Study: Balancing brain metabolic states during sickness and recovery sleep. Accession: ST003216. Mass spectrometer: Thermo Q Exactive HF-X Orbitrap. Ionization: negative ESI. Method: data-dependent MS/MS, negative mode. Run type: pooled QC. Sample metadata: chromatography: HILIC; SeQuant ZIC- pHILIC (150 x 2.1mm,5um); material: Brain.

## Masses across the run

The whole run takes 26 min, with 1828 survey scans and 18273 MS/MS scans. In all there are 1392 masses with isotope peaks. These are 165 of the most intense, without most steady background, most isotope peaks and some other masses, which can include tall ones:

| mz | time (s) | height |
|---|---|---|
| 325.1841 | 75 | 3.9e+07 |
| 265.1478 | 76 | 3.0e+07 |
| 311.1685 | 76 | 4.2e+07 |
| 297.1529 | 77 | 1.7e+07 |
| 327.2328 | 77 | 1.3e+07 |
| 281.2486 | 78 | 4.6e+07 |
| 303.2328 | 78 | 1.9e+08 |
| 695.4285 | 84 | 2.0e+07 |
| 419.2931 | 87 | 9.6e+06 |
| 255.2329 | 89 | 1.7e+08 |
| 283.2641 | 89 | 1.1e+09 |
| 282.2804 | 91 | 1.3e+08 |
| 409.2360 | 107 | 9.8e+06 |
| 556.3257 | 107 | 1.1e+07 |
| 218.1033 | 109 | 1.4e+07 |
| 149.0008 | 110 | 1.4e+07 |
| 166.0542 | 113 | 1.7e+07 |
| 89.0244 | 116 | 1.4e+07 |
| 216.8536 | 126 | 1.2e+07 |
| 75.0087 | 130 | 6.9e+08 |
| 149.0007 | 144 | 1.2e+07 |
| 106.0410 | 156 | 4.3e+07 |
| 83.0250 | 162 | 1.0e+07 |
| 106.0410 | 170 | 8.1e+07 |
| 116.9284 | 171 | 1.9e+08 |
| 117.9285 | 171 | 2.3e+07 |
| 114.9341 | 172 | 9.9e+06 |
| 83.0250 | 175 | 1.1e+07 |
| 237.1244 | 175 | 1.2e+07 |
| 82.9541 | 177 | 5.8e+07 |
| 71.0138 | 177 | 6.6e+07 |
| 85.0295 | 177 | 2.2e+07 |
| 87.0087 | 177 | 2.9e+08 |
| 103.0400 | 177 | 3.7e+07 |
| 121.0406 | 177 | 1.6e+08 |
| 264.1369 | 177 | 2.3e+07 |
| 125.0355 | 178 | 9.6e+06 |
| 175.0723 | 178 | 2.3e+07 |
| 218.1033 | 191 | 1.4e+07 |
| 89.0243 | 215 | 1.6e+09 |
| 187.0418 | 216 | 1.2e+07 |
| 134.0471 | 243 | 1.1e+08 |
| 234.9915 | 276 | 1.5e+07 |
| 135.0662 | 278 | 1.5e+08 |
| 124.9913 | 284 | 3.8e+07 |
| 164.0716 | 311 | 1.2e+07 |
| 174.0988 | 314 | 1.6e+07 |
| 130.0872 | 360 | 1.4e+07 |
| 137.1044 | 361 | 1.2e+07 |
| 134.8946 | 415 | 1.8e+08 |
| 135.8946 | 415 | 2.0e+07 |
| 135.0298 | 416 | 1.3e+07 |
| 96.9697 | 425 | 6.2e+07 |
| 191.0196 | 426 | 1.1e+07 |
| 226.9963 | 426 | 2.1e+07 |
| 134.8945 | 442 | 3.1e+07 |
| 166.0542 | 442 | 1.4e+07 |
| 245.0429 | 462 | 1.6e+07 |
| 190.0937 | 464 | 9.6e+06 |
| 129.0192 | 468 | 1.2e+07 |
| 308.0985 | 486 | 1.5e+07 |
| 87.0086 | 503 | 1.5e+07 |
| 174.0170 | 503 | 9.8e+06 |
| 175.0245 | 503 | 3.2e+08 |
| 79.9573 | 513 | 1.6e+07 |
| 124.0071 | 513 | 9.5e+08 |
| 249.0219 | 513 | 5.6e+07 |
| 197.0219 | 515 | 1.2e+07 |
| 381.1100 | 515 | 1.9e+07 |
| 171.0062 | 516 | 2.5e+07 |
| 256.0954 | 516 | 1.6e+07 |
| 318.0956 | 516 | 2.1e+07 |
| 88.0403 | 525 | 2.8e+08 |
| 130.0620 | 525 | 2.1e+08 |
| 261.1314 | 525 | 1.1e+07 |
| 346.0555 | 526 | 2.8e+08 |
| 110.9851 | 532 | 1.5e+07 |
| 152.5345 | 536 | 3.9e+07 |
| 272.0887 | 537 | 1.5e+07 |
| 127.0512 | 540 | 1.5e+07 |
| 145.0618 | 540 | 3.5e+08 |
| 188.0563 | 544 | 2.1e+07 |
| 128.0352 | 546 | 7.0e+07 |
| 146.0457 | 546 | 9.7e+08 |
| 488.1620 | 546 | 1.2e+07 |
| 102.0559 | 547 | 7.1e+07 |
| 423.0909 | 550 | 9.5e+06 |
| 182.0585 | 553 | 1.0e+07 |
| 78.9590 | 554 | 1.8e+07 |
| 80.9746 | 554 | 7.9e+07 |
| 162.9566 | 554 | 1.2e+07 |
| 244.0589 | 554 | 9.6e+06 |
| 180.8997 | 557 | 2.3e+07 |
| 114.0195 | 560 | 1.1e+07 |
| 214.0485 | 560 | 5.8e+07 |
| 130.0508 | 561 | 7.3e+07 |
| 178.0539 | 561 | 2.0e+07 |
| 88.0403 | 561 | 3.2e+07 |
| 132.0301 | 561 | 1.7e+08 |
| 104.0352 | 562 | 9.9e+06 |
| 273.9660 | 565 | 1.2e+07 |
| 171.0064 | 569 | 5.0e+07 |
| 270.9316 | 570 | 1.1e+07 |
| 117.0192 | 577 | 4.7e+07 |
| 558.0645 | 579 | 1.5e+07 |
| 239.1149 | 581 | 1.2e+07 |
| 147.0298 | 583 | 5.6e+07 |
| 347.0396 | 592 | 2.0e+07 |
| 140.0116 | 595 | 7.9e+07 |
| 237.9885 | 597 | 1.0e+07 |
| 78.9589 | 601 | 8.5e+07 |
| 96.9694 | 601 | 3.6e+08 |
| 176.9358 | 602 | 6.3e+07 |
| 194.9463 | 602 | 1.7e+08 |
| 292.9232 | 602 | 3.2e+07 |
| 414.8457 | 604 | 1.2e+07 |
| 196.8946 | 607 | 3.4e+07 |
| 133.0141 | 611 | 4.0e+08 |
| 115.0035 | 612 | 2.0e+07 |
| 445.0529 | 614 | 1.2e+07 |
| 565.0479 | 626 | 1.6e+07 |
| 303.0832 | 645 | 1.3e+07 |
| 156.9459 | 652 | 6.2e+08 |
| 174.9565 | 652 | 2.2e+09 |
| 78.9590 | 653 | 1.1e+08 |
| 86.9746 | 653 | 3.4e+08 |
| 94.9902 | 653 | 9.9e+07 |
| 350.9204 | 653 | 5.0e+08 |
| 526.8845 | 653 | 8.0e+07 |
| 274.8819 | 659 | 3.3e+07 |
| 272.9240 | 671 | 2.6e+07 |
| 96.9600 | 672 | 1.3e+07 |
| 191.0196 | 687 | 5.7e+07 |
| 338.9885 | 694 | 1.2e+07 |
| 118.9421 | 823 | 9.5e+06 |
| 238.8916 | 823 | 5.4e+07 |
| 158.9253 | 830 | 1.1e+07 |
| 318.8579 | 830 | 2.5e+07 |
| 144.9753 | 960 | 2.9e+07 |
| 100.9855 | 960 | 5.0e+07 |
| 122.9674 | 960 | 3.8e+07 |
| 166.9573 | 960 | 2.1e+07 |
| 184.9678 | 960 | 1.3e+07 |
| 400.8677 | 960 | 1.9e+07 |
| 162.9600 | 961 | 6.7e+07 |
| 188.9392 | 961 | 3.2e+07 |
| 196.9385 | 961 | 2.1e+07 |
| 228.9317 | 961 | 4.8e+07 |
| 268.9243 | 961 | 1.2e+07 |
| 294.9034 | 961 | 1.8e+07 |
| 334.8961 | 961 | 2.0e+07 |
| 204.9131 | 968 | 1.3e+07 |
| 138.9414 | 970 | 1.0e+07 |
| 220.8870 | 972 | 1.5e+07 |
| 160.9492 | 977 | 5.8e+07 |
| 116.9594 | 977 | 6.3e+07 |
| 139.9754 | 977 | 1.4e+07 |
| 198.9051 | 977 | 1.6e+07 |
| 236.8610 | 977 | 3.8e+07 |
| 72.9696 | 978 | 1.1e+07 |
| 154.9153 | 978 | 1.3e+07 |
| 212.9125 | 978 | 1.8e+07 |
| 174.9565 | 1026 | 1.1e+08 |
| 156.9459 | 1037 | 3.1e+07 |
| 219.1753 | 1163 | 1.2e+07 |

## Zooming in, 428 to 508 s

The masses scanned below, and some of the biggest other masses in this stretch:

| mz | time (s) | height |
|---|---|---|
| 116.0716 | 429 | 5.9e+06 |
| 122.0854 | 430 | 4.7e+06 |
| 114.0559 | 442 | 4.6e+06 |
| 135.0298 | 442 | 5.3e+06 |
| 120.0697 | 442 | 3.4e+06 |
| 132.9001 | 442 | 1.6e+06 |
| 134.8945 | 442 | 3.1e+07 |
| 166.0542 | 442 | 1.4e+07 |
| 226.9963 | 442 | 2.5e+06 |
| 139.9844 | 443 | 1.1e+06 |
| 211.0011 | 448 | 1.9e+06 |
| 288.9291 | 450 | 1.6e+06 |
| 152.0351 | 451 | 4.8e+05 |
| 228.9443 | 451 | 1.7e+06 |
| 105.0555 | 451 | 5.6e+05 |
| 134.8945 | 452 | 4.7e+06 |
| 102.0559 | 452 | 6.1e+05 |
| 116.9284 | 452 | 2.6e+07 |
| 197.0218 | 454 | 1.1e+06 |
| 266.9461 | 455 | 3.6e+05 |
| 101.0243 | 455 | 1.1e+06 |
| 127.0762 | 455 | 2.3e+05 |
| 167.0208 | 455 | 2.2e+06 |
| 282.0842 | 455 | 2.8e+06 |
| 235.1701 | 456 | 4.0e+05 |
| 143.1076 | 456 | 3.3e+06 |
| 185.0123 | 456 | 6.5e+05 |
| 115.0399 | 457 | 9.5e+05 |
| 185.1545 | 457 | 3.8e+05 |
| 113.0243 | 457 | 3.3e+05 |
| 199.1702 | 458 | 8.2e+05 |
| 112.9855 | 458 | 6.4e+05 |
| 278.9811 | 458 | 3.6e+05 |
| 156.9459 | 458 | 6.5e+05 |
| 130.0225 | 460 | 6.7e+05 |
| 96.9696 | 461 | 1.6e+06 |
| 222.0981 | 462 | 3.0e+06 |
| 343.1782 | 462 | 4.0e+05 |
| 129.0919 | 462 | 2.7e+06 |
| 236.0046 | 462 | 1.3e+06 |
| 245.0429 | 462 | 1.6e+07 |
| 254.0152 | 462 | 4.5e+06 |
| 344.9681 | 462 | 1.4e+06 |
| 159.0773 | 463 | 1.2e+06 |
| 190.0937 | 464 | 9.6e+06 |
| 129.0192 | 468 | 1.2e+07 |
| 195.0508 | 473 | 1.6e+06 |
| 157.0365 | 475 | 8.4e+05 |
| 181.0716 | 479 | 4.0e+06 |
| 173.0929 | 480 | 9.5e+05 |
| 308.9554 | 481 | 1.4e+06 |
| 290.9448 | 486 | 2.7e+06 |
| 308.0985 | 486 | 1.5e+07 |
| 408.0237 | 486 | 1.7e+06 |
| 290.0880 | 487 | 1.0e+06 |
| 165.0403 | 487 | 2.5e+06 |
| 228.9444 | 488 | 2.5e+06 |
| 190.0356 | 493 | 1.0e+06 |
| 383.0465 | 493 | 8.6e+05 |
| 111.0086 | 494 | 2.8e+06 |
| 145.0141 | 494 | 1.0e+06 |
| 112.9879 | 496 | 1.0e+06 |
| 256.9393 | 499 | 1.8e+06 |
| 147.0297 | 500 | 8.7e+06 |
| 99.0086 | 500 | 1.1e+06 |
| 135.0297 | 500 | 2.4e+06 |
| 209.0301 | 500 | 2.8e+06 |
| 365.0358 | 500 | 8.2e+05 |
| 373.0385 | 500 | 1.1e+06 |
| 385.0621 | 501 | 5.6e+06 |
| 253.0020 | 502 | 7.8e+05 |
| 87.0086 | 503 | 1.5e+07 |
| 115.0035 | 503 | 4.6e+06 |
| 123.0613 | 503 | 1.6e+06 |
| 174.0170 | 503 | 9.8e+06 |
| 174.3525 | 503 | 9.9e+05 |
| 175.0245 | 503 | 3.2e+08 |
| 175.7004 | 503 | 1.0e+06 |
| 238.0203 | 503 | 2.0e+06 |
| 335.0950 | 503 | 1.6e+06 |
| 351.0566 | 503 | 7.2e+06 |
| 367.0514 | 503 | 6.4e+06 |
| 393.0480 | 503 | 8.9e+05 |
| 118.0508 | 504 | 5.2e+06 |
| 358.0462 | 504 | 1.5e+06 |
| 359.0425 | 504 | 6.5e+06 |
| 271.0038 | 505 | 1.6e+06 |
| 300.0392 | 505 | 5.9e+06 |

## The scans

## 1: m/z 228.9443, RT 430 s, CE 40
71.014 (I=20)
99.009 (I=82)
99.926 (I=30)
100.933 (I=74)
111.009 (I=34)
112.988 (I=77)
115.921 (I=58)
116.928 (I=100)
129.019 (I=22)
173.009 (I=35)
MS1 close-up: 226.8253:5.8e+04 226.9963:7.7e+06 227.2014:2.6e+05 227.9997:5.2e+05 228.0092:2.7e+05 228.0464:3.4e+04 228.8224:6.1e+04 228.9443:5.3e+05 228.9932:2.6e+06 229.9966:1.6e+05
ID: Reads as inorganic or metal-containing ion. The spectrum may be mixed.

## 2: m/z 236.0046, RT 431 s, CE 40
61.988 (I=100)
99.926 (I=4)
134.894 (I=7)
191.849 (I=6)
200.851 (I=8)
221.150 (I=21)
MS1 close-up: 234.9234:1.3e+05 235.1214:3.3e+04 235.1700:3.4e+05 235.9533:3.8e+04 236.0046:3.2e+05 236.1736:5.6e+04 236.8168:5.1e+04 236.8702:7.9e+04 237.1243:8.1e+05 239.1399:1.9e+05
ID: Tentative composition C6H6NO9-.

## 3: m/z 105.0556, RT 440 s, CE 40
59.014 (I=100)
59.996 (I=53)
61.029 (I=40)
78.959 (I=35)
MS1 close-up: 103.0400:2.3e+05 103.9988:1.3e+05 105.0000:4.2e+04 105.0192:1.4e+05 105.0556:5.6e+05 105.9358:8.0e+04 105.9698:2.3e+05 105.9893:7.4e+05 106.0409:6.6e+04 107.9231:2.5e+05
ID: Tentatively Diethylene glycol, OCCOCCO or a related isomer (C4H10O3, [M-H]-). Class: Organooxygen compounds.
Peaks:
59.014 = C2H3O2- loss of C2H6O
61.029 = C2H5O2- loss of C2H4O
Candidates for C4H10O3 [M-H]-, with the chance of each:
Diethylene glycol, OCCOCCO: 0.50
not listed: 0.50

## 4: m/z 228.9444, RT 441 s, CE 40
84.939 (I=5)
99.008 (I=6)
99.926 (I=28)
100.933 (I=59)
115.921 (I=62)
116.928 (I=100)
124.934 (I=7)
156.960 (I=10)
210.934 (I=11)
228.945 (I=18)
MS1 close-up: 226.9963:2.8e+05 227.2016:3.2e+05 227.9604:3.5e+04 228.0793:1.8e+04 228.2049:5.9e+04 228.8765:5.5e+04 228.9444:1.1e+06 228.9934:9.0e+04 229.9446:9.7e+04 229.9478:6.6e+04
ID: Reads as inorganic or metal-containing ion.

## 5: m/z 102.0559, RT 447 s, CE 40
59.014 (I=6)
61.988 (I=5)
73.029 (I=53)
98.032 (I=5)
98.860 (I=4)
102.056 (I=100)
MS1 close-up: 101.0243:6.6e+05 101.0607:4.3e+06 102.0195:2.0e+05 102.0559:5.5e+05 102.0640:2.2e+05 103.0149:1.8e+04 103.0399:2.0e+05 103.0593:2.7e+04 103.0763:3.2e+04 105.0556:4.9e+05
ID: Candidate ion formulas, none certain: C4H8NO2- 0.72. Assuming C4H8NO2-: peaks explained: 73.029 C3H5O2-, 59.014 C2H3O2-.

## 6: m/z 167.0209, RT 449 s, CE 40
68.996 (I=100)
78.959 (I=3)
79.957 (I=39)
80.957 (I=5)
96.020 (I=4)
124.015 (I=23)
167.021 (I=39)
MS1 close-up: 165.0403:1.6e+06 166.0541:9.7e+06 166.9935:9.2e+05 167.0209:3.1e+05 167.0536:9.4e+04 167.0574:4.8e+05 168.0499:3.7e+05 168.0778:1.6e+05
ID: Composition C5H3N4O3-; not identified further. Some main peaks are unassigned, so the spectrum may be mixed. The spectrum may be mixed.

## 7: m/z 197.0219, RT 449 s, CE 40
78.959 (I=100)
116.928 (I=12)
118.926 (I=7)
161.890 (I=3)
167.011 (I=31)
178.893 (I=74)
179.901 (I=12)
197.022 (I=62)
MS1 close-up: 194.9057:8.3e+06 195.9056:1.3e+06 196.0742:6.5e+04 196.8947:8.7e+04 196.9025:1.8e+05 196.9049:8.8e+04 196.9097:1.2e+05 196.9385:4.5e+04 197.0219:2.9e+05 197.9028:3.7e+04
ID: Ion C5H10O6P-, likely [M-H]- of C5H11O6P; structure open. The spectrum may be mixed.
Peaks:
78.959 = O3P-
167.011 = C4H8O5P- loss of CH2O
197.022 = C5H10O6P- precursor

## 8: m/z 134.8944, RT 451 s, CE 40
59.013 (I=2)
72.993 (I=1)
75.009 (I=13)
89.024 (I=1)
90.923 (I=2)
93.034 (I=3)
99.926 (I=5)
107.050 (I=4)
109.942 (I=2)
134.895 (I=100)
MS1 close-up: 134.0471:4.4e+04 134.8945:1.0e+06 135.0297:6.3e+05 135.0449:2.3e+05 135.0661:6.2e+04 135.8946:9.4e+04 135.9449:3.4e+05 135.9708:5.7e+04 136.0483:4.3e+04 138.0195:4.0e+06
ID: Unassigned.

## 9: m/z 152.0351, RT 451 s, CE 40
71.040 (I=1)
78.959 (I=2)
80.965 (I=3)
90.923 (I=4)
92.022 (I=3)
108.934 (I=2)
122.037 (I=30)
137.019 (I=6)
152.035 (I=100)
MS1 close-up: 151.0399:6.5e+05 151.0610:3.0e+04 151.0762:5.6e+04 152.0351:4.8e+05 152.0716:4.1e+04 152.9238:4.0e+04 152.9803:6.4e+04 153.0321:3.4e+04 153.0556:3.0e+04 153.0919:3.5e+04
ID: Ion C7H6NO3-, likely [M-H]- of C7H7NO3; structure open.

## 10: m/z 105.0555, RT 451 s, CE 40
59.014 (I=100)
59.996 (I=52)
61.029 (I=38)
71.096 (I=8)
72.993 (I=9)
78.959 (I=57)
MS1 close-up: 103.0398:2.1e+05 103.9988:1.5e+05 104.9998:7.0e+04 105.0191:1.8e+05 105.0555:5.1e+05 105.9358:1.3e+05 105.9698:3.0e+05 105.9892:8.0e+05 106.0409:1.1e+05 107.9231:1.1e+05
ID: Tentatively Diethylene glycol, OCCOCCO or a related isomer (C4H10O3, [M-H]-). Class: Organooxygen compounds.
Peaks:
59.014 = C2H3O2- loss of C2H6O
61.029 = C2H5O2- loss of C2H4O
Candidates for C4H10O3 [M-H]-, with the chance of each:
Diethylene glycol, OCCOCCO: 0.50
not listed: 0.50

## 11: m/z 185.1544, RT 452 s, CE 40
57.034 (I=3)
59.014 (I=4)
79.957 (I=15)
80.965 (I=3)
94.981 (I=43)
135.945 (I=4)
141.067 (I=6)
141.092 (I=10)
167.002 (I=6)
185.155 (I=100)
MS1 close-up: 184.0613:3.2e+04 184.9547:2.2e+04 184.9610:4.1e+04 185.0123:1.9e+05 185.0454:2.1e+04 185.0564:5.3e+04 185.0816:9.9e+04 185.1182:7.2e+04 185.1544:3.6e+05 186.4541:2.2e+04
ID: Composition C11H21O2-; not identified further. The spectrum may be mixed.

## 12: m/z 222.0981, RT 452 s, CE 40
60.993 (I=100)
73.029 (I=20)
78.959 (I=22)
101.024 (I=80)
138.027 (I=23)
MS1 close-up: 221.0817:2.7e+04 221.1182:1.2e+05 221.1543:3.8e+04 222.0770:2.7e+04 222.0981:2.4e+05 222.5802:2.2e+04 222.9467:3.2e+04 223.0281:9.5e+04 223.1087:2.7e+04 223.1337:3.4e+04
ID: Tentative composition C8H16NO6-. This scan alone may not settle the call.
Peaks:
60.993 = CHO3-
73.029 = C3H5O2-
101.024 = C4H5O3-

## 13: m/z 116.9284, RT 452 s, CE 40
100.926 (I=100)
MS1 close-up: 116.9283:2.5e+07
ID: Reads as inorganic or metal-containing ion.

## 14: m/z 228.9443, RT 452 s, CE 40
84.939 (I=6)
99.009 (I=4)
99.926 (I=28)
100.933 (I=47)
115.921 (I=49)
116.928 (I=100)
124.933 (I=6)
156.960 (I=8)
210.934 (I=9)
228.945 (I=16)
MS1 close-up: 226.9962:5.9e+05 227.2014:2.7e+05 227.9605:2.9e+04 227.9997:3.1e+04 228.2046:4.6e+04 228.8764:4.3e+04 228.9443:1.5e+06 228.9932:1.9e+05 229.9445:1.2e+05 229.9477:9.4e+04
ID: Reads as inorganic or metal-containing ion.

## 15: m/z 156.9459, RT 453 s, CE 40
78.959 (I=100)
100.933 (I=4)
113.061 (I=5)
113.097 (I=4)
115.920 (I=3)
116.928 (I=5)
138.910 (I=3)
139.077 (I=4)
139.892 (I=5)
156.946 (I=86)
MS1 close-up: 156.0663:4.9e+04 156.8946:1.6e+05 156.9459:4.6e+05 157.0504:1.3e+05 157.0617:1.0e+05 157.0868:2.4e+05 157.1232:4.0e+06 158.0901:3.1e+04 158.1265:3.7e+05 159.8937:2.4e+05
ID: Reads as inorganic or metal-containing ion. The spectrum may be mixed.

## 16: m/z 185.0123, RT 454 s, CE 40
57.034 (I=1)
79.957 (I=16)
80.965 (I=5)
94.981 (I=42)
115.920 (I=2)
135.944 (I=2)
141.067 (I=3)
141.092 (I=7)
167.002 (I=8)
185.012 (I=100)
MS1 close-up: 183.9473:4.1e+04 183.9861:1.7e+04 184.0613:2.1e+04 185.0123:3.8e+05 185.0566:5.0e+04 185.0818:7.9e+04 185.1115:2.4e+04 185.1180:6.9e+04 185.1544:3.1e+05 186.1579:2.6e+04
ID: Ion C4H9O6S-, likely [M-H]- of C4H10O6S; structure open.
Peaks:
80.965 = HO3S-
94.981 = CH3O3S- loss of C3H6O3
167.002 = C4H7O5S- loss of H2O
185.012 = C4H9O6S- precursor
Candidates for C4H10O6S [M-H]-, with the chance of each:
O=S(=O)(O)CC(O)C(O)CO (in silico): 0.16
2,3-dihydroxypropoxymethanesulfonic acid, O=S(=O)(O)COCC(O)CO: 0.06
O=S(=O)(O)C(CO)C(O)CO (in silico): 0.04
not listed: 0.74

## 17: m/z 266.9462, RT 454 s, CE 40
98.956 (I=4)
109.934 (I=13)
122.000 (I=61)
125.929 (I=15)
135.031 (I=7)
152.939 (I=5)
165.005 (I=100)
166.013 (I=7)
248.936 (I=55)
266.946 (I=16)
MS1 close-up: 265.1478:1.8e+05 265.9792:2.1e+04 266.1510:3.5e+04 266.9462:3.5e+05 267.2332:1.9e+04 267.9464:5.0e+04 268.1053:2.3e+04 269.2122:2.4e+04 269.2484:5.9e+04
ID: Losses from the precursor: H2O to 248.936.

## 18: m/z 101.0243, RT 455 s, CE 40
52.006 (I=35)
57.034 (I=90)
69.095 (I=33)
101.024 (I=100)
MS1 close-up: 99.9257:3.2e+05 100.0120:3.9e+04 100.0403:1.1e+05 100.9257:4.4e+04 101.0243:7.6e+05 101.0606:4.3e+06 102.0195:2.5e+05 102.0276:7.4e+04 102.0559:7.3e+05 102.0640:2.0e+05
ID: Composition C4H5O3-; not identified further.
Peaks:
57.034 = C3H5O- loss of CO2
101.024 = C4H5O3- precursor

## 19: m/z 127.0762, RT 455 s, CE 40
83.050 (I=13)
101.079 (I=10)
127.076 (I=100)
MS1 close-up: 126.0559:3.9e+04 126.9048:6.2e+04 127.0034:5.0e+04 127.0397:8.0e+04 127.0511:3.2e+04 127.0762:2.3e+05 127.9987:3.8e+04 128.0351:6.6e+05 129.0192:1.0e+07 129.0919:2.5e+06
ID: Ion C7H11O2-, likely [M-H]- of C7H12O2; structure open. This scan alone may not settle the call.
Peaks:
83.050 = C5H7O- loss of C2H4O
127.076 = C7H11O2- precursor
Candidates for C7H12O2 [M-H]-, with the chance of each:
2-heptenoic acid, CCCCC=CC(=O)O: 0.31
Cyclohexanecarboxylic acid, O=C(O)C1CCCCC1: 0.13
3-Methyl-2-hexenoic acid, CCCC(C)=CC(=O)O: 0.06
not listed: 0.50

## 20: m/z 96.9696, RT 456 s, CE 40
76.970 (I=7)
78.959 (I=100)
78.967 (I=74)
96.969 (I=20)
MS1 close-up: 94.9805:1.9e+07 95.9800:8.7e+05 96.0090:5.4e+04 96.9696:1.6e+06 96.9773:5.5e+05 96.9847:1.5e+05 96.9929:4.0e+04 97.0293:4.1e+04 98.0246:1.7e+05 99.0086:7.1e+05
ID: Reads as inorganic or metal-containing ion.

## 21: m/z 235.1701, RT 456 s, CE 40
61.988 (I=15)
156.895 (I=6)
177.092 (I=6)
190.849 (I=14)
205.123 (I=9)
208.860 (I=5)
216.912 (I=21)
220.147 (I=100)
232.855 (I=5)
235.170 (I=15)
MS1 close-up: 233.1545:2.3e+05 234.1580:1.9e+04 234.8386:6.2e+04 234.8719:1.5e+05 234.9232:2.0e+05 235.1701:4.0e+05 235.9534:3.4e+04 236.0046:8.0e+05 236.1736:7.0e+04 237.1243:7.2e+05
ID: Candidate ion formulas, none certain: C15H23O2- 0.62. Assuming C15H23O2-: assigned ions: 205.123 C13H17O2-, 177.092 C11H13O2-. The spectrum may be mixed.

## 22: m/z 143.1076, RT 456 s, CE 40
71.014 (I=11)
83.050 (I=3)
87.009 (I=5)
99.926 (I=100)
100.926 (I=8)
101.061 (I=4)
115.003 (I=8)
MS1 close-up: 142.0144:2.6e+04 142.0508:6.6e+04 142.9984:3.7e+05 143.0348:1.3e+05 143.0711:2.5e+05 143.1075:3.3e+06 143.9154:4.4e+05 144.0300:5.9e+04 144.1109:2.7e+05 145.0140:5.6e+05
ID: Ion C8H15O2-, likely [M-H]- of C8H16O2; structure open. Some main peaks are unassigned, so the spectrum may be mixed.

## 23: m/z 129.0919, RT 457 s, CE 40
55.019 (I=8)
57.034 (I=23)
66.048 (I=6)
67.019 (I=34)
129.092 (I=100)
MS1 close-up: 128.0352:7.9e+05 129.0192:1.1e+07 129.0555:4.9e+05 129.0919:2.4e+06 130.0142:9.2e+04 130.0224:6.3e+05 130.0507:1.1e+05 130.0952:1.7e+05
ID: Ion C7H13O2-, likely [M-H]- of C7H14O2; structure open. The spectrum may be mixed.
Peaks:
55.019 = C3H3O- loss of C4H10O
57.034 = C3H5O- loss of C4H8O
67.019 = C4H3O-
129.092 = C7H13O2- precursor

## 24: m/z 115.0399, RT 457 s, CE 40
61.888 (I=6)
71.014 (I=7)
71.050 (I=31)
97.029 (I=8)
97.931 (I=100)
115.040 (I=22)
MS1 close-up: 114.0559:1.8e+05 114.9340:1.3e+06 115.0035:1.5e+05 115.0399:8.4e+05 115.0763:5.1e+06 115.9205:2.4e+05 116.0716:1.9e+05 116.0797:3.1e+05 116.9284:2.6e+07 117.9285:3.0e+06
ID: Ion C5H7O3-, likely [M-H]- of C5H8O3; structure open. The spectrum may be mixed.

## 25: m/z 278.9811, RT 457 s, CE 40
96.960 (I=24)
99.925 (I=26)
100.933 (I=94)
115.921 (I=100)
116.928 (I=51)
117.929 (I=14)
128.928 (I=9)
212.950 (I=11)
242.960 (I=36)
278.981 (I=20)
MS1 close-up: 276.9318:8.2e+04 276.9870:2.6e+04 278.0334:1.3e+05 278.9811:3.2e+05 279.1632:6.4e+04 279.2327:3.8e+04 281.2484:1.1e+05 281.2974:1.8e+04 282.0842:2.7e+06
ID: Reads as inorganic or metal-containing ion.

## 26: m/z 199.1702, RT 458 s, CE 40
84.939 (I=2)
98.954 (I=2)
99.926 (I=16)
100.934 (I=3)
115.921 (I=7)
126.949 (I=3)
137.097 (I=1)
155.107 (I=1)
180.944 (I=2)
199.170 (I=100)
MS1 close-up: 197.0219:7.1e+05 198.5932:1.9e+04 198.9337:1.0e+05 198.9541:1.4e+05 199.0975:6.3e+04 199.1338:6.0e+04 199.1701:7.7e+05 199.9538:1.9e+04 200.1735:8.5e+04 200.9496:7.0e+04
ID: Composition C12H23O2-; not identified further.

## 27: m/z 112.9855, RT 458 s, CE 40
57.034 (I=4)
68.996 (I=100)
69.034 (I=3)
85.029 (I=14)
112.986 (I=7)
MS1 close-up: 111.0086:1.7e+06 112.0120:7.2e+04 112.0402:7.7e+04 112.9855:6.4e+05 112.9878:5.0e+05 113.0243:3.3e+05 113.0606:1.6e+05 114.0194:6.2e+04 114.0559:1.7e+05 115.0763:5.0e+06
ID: Likely Trifluoroacetic acid, O=C(O)C(F)(F)F (C2HF3O2, [M-H]-). Class: Carboxylic acids and derivatives. The spectrum may be mixed.
Peaks:
68.996 = CF3- loss of CO2
112.986 = C2F3O2- precursor
Candidates for C2HF3O2 [M-H]-, with the chance of each:
Trifluoroacetic acid, O=C(O)C(F)(F)F: 0.81
not listed: 0.19

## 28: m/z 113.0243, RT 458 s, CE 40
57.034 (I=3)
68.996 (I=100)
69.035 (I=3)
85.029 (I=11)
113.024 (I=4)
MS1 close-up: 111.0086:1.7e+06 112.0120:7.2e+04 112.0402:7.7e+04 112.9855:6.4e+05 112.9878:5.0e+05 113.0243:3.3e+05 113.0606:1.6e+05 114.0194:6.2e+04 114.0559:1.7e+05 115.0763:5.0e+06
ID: Composition C5H5O3-; not identified further. Some main peaks are unassigned, so the spectrum may be mixed. The spectrum may be mixed.

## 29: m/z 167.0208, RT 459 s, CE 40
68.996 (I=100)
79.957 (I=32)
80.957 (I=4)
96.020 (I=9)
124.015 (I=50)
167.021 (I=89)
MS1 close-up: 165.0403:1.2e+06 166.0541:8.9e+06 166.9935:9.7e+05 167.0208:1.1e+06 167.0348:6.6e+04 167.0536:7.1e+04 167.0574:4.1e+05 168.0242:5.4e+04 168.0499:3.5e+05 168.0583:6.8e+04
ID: Composition C5H3N4O3-; not identified further. The spectrum may be mixed.

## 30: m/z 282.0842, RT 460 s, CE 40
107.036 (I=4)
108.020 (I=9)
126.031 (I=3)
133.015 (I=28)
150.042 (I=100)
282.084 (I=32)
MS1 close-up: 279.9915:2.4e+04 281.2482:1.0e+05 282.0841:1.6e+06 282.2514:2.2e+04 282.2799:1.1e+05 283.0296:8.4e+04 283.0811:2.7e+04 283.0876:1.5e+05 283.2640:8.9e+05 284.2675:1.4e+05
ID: Putatively Guanosine (C10H13N5O5, [M-H]-): Nc1nc(=O)c2ncn(C3OC(CO)C(O)C3O)c2[nH]1. (Nucleosides, nucleotides, and analogues > Purine nucleosides).
Peaks:
107.036 = C4H3N4-
108.020 = C4H2N3O-
126.031 = C4H4N3O2-
150.042 = C5H4N5O- from *n1cnc2c(=O)nc(N)[nH]c21
282.084 = C10H12N5O5- precursor

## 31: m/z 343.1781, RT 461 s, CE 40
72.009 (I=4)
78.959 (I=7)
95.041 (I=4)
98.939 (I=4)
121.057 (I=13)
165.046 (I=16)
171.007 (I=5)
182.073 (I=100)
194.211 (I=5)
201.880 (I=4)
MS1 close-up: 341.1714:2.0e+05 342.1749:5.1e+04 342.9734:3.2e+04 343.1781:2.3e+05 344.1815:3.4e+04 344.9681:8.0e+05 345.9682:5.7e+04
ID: Candidate ion formulas, none certain: C16H28N2O4P- 0.09.

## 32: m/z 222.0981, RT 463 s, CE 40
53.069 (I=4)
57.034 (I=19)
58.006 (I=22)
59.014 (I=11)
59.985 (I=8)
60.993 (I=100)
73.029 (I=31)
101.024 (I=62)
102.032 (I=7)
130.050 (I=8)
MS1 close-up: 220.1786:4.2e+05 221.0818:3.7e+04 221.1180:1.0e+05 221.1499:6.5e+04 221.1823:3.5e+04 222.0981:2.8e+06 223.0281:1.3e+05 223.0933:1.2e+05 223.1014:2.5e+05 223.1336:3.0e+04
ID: Tentative composition C8H16NO6-. This scan alone may not settle the call.
Peaks:
57.034 = C3H5O-
59.014 = C2H3O2-
60.993 = CHO3-
73.029 = C3H5O2-
101.024 = C4H5O3-
130.050 = C5H8NO3- loss of C3H8O3

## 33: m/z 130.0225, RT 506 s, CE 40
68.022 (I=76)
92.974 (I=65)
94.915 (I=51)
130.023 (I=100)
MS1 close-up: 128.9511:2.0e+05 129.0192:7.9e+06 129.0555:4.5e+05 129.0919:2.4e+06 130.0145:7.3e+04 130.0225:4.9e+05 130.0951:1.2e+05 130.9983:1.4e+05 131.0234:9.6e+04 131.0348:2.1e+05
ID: Tentative composition C5H5O4-. What was isolated is the M+1 isotope of that ion.

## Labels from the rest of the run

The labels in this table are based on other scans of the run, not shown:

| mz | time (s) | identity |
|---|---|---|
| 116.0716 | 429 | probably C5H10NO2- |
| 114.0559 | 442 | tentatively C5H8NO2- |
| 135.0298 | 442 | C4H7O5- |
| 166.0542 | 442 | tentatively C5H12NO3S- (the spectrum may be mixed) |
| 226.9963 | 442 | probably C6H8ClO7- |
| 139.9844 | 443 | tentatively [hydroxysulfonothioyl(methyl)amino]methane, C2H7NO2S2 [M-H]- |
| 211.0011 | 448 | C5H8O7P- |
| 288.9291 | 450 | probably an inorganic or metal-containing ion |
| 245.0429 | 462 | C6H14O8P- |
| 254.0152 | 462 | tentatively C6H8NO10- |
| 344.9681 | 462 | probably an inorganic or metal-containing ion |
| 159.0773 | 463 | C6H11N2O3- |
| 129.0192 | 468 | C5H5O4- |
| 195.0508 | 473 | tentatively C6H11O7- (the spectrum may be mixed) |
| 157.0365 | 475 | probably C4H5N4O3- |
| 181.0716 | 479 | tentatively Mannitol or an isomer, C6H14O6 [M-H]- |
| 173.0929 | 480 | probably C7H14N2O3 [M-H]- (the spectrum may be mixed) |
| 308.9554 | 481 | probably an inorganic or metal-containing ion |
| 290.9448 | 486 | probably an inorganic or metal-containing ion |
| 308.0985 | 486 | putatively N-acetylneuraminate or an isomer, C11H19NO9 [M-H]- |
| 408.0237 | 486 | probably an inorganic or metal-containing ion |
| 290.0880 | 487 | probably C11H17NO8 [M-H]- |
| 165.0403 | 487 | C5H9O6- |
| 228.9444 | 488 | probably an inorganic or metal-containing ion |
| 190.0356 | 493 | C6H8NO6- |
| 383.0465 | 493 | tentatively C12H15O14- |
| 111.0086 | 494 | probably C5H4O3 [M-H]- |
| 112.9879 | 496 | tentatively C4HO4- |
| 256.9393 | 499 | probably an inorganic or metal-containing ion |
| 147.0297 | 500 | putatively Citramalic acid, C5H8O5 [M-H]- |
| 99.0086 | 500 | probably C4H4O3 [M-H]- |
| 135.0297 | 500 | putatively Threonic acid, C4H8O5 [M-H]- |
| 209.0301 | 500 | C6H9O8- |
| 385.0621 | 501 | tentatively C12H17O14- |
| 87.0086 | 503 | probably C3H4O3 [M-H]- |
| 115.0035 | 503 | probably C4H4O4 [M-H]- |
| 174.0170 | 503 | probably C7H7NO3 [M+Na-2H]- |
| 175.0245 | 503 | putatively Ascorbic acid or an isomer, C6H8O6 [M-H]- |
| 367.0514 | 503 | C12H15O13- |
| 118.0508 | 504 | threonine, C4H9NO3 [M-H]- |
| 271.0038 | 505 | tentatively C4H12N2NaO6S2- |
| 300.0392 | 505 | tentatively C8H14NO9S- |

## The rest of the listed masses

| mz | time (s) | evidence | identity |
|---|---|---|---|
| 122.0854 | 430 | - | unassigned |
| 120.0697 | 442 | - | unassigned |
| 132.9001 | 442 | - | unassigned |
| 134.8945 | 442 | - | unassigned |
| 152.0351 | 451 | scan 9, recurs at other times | probably C7H7NO3 [M-H]- (perhaps background, or a peak's tail) |
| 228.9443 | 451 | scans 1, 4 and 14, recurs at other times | probably an inorganic or metal-containing ion (perhaps background, or a peak's tail) |
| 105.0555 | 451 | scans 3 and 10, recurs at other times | tentatively Diethylene glycol or an isomer, C4H10O3 [M-H]-, usually a lab contaminant (perhaps background, or a peak's tail) |
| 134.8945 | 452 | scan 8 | unassigned |
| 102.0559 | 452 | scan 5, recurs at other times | unassigned (perhaps background, or a peak's tail) |
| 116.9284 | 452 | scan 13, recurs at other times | probably an inorganic or metal-containing ion (perhaps background, or a peak's tail) |
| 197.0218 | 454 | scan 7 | probably C5H11O6P [M-H]- (the spectrum may be mixed) |
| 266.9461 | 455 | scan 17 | unassigned |
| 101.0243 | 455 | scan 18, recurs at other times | C4H5O3- (perhaps background, or a peak's tail) |
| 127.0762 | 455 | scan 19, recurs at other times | probably C7H12O2 [M-H]- (perhaps background, or a peak's tail) |
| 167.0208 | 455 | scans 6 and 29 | probably C5H3N4O3- (the spectrum may be mixed) |
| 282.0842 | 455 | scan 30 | putatively Guanosine, C10H13N5O5 [M-H]- |
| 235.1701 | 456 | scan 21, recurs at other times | unassigned (perhaps background, or a peak's tail) |
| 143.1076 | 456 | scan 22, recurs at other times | probably C8H16O2 [M-H]- (the spectrum may be mixed) (perhaps background, or a peak's tail) |
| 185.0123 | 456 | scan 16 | probably C4H10O6S [M-H]- |
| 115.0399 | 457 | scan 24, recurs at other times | probably C5H8O3 [M-H]- (the spectrum may be mixed) (perhaps background, or a peak's tail) |
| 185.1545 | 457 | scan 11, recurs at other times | probably C11H21O2- (the spectrum may be mixed) (perhaps background, or a peak's tail) |
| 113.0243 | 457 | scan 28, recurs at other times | probably C5H5O3- (the spectrum may be mixed) (perhaps background, or a peak's tail) |
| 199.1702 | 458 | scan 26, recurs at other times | probably C12H23O2- (perhaps background, or a peak's tail) |
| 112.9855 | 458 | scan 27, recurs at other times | likely Trifluoroacetic acid, C2HF3O2 [M-H]- (the spectrum may be mixed), usually a lab contaminant (perhaps background, or a peak's tail) |
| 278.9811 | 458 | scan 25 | probably an inorganic or metal-containing ion |
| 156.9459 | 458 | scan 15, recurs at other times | probably an inorganic or metal-containing ion (perhaps background, or a peak's tail) |
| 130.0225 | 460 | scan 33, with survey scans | probably an isotope peak of 129.0192 |
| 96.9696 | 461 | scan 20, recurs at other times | probably an inorganic or metal-containing ion (perhaps background, or a peak's tail) |
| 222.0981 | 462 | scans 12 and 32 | tentatively C8H16NO6- |
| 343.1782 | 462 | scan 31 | unassigned |
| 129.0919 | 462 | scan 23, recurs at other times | probably C7H14O2 [M-H]- (the spectrum may be mixed) (perhaps background, or a peak's tail) |
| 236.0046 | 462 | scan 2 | tentatively C6H6NO9- |
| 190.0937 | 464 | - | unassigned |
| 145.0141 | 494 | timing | probably [M+HCOO]- of the molecule that gives 99.0086 (C4H4O3) |
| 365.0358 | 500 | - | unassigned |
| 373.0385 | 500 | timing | probably [2M+Na-2H]- of the molecule that gives 175.0245 (putatively Ascorbic acid or an isomer) |
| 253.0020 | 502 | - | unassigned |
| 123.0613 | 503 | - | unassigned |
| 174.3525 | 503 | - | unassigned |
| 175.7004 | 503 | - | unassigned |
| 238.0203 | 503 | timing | probably [M+NO3]- of the molecule that gives 175.0245 (putatively Ascorbic acid or an isomer) |
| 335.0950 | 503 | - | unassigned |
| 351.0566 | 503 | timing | probably [2M-H]- of the molecule that gives 175.0245 (putatively Ascorbic acid or an isomer) |
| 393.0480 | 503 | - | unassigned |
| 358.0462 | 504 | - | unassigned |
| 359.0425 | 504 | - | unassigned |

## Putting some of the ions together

- At 500 s, 2 masses probably come from one molecule, C4H4O3: 99.0086 [M-H]- and 145.0141 [M+HCOO]-.
- At 503 s, 4 masses probably come from one molecule, putatively Ascorbic acid or an isomer (C6H8O6): 175.0245 [M-H]-, 238.0203 [M+NO3]-, 351.0566 [2M-H]- and 373.0385 [2M+Na-2H]-.